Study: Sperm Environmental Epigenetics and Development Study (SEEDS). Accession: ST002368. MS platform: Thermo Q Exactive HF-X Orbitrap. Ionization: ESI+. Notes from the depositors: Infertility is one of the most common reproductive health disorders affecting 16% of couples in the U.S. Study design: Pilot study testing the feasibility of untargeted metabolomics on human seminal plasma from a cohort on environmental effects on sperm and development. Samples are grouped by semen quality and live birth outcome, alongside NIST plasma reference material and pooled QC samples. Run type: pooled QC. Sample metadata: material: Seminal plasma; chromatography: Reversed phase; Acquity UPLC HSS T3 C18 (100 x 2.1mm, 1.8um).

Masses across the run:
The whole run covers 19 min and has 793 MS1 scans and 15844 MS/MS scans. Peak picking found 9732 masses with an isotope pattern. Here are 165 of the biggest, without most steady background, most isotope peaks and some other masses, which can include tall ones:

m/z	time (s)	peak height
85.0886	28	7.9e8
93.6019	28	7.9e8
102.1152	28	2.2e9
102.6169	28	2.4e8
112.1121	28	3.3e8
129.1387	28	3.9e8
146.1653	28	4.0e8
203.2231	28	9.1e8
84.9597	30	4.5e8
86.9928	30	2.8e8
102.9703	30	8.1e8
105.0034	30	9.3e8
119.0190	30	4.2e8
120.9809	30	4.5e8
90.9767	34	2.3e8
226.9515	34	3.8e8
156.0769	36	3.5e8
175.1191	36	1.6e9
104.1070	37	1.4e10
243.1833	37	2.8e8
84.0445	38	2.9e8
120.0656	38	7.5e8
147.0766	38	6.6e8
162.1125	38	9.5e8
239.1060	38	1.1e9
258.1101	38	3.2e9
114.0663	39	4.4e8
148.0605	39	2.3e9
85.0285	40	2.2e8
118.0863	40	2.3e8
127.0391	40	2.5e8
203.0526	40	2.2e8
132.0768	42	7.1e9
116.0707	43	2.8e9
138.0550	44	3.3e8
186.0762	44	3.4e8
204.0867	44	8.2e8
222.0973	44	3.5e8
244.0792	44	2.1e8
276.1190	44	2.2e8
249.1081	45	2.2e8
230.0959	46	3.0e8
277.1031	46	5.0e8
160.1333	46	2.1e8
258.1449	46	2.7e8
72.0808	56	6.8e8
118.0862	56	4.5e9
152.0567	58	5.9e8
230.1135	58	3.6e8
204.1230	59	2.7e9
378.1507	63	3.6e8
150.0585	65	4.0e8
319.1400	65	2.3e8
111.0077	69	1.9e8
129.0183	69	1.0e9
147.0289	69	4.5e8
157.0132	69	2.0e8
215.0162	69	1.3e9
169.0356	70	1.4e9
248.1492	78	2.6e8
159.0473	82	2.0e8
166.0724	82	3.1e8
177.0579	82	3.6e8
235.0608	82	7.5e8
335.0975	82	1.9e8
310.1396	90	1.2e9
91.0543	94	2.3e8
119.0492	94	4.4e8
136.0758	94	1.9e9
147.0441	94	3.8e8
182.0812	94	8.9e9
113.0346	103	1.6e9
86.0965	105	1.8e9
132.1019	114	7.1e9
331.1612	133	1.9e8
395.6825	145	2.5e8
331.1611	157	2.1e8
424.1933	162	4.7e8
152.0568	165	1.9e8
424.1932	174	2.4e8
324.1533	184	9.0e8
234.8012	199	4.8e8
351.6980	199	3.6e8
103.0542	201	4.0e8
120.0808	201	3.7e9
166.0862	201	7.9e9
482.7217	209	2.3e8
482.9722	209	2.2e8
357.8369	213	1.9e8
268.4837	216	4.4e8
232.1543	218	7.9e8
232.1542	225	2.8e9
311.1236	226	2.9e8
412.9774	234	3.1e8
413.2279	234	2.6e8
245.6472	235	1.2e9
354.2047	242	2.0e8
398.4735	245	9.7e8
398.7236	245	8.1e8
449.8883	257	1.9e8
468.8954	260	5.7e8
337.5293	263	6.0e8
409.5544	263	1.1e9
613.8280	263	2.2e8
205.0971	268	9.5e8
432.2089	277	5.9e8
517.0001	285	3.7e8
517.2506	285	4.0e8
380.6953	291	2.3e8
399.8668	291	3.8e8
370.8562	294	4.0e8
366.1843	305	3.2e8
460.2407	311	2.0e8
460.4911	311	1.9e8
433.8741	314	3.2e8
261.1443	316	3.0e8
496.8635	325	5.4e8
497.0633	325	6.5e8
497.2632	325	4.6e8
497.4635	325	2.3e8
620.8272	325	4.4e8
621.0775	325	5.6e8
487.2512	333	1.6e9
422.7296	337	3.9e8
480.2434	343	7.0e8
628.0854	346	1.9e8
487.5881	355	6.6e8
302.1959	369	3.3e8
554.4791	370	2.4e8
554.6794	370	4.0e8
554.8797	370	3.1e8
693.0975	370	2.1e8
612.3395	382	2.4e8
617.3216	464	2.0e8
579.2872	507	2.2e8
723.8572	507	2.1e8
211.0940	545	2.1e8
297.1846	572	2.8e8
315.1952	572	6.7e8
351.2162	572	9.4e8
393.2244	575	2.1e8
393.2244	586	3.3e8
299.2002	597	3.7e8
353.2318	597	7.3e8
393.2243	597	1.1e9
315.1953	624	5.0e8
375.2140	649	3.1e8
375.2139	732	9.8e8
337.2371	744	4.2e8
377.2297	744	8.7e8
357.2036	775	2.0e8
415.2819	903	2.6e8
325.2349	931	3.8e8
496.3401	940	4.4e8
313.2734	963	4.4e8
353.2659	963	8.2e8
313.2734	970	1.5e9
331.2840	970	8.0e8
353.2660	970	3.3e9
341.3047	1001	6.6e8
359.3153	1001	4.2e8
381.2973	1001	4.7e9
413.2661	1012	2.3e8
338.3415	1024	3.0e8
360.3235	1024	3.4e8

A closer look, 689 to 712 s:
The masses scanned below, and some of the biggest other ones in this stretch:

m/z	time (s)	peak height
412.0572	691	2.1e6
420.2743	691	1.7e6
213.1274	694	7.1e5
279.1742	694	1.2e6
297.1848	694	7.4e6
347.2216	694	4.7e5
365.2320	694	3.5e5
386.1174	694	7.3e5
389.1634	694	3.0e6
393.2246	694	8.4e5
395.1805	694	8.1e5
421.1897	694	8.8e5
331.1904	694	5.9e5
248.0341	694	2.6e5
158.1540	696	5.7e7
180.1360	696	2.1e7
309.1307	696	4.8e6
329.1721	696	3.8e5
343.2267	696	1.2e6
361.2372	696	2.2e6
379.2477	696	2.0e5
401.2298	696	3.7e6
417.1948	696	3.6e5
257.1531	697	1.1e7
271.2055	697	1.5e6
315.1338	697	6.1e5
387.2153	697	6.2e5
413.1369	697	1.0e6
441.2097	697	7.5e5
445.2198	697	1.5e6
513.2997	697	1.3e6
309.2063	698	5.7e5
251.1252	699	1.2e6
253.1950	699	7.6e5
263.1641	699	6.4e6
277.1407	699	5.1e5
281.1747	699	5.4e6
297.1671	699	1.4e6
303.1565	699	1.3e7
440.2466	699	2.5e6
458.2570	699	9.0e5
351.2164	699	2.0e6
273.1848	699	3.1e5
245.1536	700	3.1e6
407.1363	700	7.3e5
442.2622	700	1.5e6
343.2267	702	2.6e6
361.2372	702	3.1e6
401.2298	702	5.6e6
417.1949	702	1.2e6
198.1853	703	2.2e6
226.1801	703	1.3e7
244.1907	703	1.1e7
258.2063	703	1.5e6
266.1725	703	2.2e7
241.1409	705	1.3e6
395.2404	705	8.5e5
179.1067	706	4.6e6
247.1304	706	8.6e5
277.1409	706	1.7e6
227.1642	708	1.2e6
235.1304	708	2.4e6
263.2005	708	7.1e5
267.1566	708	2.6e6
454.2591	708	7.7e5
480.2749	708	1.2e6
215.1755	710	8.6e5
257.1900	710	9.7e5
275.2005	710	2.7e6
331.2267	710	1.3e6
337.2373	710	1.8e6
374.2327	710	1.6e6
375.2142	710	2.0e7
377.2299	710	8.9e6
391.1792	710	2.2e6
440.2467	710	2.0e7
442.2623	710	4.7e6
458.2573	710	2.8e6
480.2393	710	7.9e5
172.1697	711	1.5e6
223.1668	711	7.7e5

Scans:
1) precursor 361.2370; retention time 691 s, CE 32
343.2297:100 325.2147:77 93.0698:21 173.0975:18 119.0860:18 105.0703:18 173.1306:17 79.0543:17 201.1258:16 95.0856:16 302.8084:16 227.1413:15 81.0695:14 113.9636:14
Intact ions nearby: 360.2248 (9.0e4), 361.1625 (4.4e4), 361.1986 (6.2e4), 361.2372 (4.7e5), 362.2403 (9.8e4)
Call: Small ions: 119.0860 C9H11+, 105.0703 C8H9+, 95.0856 C7H11+, 93.0698 C7H9+, 81.0695 C6H9+, 79.0543 C6H7+.

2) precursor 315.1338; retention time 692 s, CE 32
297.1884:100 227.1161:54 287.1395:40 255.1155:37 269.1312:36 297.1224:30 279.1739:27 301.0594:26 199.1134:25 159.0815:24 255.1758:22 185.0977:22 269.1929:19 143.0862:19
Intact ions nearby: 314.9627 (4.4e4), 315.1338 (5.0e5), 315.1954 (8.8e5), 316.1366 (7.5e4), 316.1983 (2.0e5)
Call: Best ion formula, uncertain: C17H19N2O4+. A better scan would help confirm this. The spectrum may be mixed.

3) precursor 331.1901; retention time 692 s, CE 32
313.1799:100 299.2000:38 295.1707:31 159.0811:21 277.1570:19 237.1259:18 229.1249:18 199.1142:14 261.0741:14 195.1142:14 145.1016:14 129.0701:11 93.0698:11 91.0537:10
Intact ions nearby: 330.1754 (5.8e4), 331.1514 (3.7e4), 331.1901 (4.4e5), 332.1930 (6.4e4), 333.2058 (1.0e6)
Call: Best ion formula, uncertain: C20H27O4+. (p = 0.90).
Peak assignments:
- 91.0537: C7H7+
- 93.0698: C7H9+
- 129.0701: C10H9+
- 145.1016: C11H13+
- 159.0811: C11H11O+
- 313.1799: C20H25O3+ (H2O lost)

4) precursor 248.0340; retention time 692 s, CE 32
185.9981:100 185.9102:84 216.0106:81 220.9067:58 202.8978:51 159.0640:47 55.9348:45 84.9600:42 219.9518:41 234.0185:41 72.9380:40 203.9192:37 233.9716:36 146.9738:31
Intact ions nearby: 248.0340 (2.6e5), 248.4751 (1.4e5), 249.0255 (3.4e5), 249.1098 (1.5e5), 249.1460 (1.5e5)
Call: Reads as inorganic or metal-containing ion. (p = 0.80)

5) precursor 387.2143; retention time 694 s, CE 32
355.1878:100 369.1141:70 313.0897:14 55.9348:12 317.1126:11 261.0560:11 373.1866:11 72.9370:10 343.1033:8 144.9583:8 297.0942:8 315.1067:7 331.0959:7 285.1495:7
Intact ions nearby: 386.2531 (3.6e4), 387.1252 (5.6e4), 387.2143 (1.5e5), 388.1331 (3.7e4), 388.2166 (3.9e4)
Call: Best ion formula, uncertain: C21H32NaO5+.

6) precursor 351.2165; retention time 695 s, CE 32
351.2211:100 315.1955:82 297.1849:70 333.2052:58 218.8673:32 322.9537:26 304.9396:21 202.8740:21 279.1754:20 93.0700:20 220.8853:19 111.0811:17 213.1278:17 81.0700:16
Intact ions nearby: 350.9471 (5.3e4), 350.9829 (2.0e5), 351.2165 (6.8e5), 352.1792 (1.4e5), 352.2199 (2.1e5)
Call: Neutral losses: H2O to 333.2052, 2 H2O to 315.1955, 3 H2O to 297.1849. Ranked ion formulas (unconfirmed): C20H31O5+, score 0.95. Top candidate: [M+H]+ of C20H30O5. Assuming C20H31O5+: fragment formulas: 333.2052 C20H29O4+, 315.1955 C20H27O3+, 297.1849 C20H25O2+, 279.1754 C20H23O+, 111.0811 C7H11O+, 93.0700 C7H9+, 81.0700 C6H9+.

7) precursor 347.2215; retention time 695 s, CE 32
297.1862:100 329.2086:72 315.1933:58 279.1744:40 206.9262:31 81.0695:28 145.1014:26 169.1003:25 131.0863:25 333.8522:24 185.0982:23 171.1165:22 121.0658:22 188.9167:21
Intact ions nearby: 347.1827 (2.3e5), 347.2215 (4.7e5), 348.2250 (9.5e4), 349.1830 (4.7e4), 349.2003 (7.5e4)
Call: Ion formula C21H31O4+; adduct and structure open.

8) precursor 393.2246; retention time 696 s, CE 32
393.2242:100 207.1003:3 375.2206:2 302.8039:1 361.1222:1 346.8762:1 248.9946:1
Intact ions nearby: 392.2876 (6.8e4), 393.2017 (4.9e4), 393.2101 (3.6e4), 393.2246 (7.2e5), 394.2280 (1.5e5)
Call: Ion formula C20H34NaO6+; adduct and structure open. A better scan would help confirm this.

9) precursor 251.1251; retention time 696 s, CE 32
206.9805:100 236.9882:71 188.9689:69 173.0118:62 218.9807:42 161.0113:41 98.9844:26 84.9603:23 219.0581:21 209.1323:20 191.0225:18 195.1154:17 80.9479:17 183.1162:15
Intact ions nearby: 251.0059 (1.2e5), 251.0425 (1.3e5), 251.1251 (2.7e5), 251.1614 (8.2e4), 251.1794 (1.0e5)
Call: Best ion formula, uncertain: C12H20NaO4+. This ion alone may not settle the call. The spectrum may be mixed.

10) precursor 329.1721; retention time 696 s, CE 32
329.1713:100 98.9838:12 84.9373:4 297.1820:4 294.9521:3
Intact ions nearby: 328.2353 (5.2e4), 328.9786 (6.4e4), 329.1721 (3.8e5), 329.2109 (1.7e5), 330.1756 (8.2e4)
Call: Best ion formula, uncertain: C18H26NaO4+. A better scan would help confirm this. (p = 0.87)

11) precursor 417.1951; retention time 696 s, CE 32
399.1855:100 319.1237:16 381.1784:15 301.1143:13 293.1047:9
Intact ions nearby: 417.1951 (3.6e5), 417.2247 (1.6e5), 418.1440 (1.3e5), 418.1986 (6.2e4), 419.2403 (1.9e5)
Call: Neutral losses: H2O to 399.1855. Ranked ion formulas (unconfirmed): C16H33O12+, score 0.47; C21H29N4O3S+, score 0.16.

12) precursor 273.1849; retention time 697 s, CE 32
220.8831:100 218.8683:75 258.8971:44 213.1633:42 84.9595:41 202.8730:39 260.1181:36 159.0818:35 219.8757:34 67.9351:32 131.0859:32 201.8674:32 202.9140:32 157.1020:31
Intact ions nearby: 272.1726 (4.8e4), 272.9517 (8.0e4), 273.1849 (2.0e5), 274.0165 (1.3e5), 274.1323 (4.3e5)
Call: Ion formula C18H25O2+; adduct and structure open. A better scan would help confirm this. Much of the strong signal is not assigned to this ion.

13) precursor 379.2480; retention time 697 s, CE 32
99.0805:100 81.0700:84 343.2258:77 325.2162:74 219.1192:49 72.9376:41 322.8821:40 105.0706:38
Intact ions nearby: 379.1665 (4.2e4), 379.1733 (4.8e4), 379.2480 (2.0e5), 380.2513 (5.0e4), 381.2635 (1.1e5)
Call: Best ion formula, uncertain: C22H35O5+. (p = 0.87).
Peak assignments:
- 81.0700: C6H9+
- 99.0805: C6H11O+
- 105.0706: C8H9+
- 325.2162: C22H29O2+ (3 H2O lost)
- 343.2258: C22H31O3+ (2 H2O lost)

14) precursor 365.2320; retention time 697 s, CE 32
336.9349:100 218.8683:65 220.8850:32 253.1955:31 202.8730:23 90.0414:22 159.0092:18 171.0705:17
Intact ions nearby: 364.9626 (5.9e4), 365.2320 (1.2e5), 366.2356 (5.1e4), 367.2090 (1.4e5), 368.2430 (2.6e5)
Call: Best ion formula, uncertain: C21H33O5+. This ion alone may not settle the call. Much of the strong signal is not assigned to this ion.

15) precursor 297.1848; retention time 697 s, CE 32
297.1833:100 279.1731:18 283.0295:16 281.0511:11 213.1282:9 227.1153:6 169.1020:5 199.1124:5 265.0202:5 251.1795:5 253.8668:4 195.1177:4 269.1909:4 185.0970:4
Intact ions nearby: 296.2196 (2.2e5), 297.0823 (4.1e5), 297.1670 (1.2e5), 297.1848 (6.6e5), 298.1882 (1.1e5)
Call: No annotation. The spectrum may be mixed.

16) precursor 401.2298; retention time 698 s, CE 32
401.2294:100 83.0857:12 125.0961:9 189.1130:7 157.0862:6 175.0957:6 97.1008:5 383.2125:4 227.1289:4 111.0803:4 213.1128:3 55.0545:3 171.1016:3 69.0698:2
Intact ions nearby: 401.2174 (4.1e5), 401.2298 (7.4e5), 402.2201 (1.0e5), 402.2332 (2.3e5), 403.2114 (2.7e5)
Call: Best ion formula, uncertain: C22H34NaO5+. A better scan would help confirm this. (p = 0.75).
Chance of each structure for C22H34O5 [M+Na]+:
- 8-iso-16-cyclohexyl-tetranor Prostaglandin E2, O=C(O)CCCC=CCC1C(=O)CC(O)C1C=CC(O)CC1CCCCC1 (0.09)
- CC(C)=CCCC(C)(O)C=CC1C(O)CC(=O)C1CC=CCCCC(=O)O (0.03)
- not listed (0.88)
Peak assignments:
- 55.0545: C4H7+
- 69.0698: C5H9+
- 83.0857: C6H11+
- 97.1008: C7H13+
- 111.0803: C7H11O+
- 125.0961: C8H13O+
- 157.0862: C8H13O3+
- 171.1016: C9H15O3+
- 175.0957: C8H15O4+
- 189.1130: C9H17O4+
- 213.1128: C11H17O4+
- 227.1289: C12H19O4+
- 401.2294: C22H34NaO5+ precursor

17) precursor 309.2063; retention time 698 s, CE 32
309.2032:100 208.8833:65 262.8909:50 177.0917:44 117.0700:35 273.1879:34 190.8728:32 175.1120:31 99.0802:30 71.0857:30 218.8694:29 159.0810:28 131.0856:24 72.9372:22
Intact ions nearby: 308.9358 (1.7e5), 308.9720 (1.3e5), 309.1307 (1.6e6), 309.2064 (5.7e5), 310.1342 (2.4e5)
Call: Best ion formula, uncertain: C18H29O4+. The spectrum may be mixed.

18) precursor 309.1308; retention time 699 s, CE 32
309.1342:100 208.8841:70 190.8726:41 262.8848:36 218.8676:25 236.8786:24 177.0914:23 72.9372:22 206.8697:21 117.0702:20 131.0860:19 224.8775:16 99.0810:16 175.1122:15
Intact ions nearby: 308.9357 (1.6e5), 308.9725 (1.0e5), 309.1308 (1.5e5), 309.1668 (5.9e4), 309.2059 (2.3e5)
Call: Small ions: 131.0860 C10H11+, 117.0702 C9H9+, 99.0810 C6H11O+. The spectrum may be mixed.

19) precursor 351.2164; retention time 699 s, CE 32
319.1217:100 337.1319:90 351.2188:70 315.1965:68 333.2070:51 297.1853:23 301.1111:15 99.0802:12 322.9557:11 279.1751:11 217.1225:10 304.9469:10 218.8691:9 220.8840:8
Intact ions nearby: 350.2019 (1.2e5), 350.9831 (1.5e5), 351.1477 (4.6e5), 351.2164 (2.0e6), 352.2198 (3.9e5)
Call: C20H31O5+; most likely C20H30O5 as [M+H]+. No structure assigned.

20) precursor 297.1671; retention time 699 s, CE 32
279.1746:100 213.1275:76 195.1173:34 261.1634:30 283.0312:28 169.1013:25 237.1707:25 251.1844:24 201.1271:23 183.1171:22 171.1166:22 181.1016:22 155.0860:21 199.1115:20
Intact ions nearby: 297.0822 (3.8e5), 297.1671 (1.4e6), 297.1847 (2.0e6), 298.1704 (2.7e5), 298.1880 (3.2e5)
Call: Best ion formula, uncertain: C14H26NaO5+. The call may need more than this one scan. The spectrum may be mixed.

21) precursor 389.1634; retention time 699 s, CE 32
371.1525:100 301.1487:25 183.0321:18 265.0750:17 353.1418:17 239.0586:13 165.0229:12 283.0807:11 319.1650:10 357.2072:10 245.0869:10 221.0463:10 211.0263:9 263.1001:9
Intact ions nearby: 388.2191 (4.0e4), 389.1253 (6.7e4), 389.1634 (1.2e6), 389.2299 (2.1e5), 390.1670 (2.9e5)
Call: Reads as metal adduct ion. (p = 0.59)

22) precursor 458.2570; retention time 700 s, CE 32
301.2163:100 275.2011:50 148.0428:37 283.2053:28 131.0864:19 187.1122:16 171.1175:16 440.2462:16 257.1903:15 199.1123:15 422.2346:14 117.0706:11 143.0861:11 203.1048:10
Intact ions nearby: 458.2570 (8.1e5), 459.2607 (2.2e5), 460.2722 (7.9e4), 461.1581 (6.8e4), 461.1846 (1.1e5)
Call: C23H40NO6S+; most likely C23H39NO6S as [M+H]+. No structure assigned. (p = 0.85).
Chance of each structure for C23H39NO6S [M+H]+:
- eLTB3, CCCCCC=CCC(O)CC=CC=CC(SCC(N)C(=O)O)C(O)CCCC(=O)O (0.10)
- not listed (0.90)
Peak assignments:
- 117.0706: C9H9+
- 131.0864: C10H11+
- 143.0861: C11H11+
- 148.0428: C5H10NO2S+
- 171.1175: C13H15+
- 187.1122: C13H15O+
- 199.1123: C14H15O+
- 257.1903: C18H25O+
- 275.2011: C18H27O2+
- 283.2053: C20H27O+
- 301.2163: C20H29O2+
- 440.2462: C23H38NO5S+ (H2O lost)

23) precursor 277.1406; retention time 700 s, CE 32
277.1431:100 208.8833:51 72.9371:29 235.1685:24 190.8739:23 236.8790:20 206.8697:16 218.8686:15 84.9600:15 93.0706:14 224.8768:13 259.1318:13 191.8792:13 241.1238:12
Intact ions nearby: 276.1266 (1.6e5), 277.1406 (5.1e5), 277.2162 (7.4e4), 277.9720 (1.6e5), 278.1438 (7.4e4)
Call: Reads as inorganic or metal-containing ion. (p = 0.80)

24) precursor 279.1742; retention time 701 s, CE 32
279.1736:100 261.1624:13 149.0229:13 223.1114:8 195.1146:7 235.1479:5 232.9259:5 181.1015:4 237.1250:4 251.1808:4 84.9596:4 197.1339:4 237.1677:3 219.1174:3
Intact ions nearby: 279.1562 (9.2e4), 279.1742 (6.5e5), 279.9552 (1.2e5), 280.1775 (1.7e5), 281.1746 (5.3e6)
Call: Ion formula C20H23O+; adduct and structure open. This ion alone may not settle the call.

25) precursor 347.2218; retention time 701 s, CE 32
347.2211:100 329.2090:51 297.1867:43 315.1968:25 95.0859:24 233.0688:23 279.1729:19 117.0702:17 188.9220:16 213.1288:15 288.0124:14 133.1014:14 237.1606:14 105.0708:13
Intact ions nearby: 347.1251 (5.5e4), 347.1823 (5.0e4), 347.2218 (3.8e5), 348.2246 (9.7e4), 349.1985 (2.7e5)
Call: Ion formula C21H31O4+; adduct and structure open.

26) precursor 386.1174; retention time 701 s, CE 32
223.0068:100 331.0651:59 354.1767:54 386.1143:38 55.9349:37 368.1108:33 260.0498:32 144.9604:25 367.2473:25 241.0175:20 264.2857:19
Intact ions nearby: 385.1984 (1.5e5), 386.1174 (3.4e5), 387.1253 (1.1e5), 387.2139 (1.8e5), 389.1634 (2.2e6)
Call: Likely iron adduct ion: FeC17H29NO3Cl+. A better scan would help confirm this. (p = 0.77)

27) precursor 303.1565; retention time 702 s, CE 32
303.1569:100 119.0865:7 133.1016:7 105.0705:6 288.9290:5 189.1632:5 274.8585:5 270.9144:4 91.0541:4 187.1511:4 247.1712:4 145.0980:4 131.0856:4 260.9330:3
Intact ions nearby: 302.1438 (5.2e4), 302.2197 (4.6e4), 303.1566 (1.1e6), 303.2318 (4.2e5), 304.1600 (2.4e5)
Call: Best ion formula, uncertain: C16H24NaO4+. A better scan would help confirm this. (p = 0.85).
Peak assignments:
- 91.0541: C7H7+
- 105.0705: C8H9+
- 119.0865: C9H11+
- 131.0856: C10H11+
- 133.1016: C10H13+
- 189.1632: C14H21+
- 303.1569: C16H24NaO4+ precursor

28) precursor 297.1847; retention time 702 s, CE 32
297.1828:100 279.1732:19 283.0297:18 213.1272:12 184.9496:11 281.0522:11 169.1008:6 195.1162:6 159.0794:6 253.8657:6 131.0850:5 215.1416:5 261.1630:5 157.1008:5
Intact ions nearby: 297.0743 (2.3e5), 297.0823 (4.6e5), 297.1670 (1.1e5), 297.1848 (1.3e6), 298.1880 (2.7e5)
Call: Neutral losses: H2O to 279.1732, 2 H2O to 261.1630. Small ions: 169.1008 C13H13+, 157.1008 C12H13+, 131.0850 C10H11+.

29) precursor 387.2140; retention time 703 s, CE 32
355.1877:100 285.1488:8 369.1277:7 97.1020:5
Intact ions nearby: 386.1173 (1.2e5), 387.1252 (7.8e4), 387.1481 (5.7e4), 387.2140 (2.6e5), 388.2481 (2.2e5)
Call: Ion formula C21H32NaO5+; adduct and structure open. A better scan would help confirm this. (p = 0.90).
Peak assignments:
- 97.1020: C7H13+
- 285.1488: C18H21O3+
- 355.1877: C20H28NaO4+ (CH4O lost)

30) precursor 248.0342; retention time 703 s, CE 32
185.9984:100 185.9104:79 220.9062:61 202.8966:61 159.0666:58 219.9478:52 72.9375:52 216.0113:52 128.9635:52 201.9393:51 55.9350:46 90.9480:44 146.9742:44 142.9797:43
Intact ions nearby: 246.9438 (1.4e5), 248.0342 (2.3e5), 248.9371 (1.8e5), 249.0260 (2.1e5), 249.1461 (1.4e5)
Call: Reads as inorganic or metal-containing ion. (p = 0.80)

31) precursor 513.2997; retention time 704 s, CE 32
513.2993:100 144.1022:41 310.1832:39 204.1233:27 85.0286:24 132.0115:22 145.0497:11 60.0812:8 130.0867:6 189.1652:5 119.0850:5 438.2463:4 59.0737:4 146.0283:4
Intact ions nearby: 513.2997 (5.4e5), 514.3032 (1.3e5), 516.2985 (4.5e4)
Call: Small ions: 145.0497 C6H9O4+, 144.1022 C7H14NO2+, 130.0867 C6H12NO2+, 119.0850 C9H11+, 85.0286 C4H5O2+, 60.0812 C3H10N+.

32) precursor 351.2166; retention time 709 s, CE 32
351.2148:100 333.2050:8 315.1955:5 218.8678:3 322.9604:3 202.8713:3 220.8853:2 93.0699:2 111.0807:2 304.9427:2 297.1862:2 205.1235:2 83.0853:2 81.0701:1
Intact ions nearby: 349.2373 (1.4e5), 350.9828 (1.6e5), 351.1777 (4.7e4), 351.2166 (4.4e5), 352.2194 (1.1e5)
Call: Neutral losses: 2 H2O to 315.1955, 3 H2O to 297.1862. Small ions: 111.0807 C7H11O+, 93.0699 C7H9+, 83.0853 C6H11+, 81.0701 C6H9+.

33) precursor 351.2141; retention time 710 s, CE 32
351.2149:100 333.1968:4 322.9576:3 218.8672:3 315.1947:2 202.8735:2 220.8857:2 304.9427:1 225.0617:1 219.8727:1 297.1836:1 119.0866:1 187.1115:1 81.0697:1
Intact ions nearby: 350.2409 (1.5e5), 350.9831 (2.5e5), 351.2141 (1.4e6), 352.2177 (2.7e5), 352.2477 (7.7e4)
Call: Best ion formula, uncertain: C18H32NaO5+. A better scan would help confirm this.

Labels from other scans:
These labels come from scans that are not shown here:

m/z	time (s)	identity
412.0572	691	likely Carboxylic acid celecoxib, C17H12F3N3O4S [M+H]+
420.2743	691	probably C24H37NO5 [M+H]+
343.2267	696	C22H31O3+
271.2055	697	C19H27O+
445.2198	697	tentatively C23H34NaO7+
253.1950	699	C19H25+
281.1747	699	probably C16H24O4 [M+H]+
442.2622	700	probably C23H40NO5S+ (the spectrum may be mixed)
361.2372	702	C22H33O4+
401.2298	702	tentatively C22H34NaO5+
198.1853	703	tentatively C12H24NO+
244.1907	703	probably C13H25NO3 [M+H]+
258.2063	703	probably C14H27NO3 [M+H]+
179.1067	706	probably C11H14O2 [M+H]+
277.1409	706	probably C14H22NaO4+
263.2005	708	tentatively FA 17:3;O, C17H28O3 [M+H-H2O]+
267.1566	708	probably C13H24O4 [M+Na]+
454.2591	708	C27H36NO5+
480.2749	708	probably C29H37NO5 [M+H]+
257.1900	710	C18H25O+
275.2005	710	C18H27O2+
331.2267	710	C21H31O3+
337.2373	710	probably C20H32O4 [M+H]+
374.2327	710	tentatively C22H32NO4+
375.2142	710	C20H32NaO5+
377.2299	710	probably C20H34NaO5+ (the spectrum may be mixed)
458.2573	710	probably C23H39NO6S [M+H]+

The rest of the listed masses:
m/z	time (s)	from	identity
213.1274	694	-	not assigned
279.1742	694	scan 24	probably C20H23O+
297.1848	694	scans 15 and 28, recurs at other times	not assigned (perhaps background, or a peak's tail)
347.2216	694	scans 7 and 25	probably C21H31O4+
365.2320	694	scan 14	tentatively C21H33O5+ (the spectrum may be mixed)
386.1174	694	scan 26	probably an iron adduct ion
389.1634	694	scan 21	probably a metal adduct ion
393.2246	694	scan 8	probably C20H34NaO6+
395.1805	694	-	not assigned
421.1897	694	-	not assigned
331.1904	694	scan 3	tentatively C20H27O4+
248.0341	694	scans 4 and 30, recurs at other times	probably an inorganic or metal-containing ion (perhaps background, or a peak's tail)
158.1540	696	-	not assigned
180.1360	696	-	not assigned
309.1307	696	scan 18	not assigned
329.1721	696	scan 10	tentatively C18H26NaO4+
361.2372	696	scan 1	not assigned
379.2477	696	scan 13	tentatively C22H35O5+
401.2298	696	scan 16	tentatively C22H34NaO5+
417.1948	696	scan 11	not assigned
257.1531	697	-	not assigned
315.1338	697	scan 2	tentatively C17H19N2O4+ (the spectrum may be mixed)
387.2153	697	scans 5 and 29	tentatively C21H32NaO5+
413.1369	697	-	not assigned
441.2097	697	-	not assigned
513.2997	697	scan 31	not assigned
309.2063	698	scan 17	tentatively C18H29O4+ (the spectrum may be mixed)
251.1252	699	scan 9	tentatively C12H20NaO4+ (the spectrum may be mixed)
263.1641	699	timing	probably [M+H-H2O]+ of the molecule that gives 281.1747 (C16H24O4)
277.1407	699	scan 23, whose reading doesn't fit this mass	not assigned
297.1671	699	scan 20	tentatively C14H26NaO5+ (the spectrum may be mixed)
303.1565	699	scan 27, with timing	probably [M+Na]+ of the molecule that gives 281.1747 (C16H24O4)
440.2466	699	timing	probably [M+H-H2O]+ of the molecule that gives 458.2570 (C23H39NO6S)
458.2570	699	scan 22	probably C23H39NO6S [M+H]+
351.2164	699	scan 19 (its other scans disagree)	probably C20H30O5 [M+H]+
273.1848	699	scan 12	probably C18H25O2+ (the spectrum may be mixed)
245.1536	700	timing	probably [M+H-2H2O]+ of the molecule that gives 281.1747 (C16H24O4)
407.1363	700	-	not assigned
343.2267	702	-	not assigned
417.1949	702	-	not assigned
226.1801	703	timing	probably [M+H-H2O]+ of the molecule that gives 244.1907 (C13H25NO3)
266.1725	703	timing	probably [M+Na]+ of the molecule that gives 244.1907 (C13H25NO3)
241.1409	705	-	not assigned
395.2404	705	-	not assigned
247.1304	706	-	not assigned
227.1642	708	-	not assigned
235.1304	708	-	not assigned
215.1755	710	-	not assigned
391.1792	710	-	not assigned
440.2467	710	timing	probably [M+H-H2O]+ of the molecule that gives 458.2573 (C23H39NO6S)
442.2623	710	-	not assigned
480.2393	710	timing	probably [M+Na]+ of the molecule that gives 458.2573 (C23H39NO6S)
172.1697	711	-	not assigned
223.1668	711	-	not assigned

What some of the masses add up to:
- At 699 s, 2 masses probably come from one molecule, C23H39NO6S: 458.2570 [M+H]+ and 440.2466 [M+H-H2O]+.
- At 699 s, 4 masses probably come from one molecule, C16H24O4: 281.1747 [M+H]+, 303.1565 [M+Na]+, 263.1641 [M+H-H2O]+ and 245.1536 [M+H-2H2O]+.
- At 703 s, 3 masses probably come from one molecule, C13H25NO3: 244.1907 [M+H]+, 266.1725 [M+Na]+ and 226.1801 [M+H-H2O]+.
- At 710 s, 3 masses probably come from one molecule, C23H39NO6S: 458.2573 [M+H]+, 480.2393 [M+Na]+ and 440.2467 [M+H-H2O]+.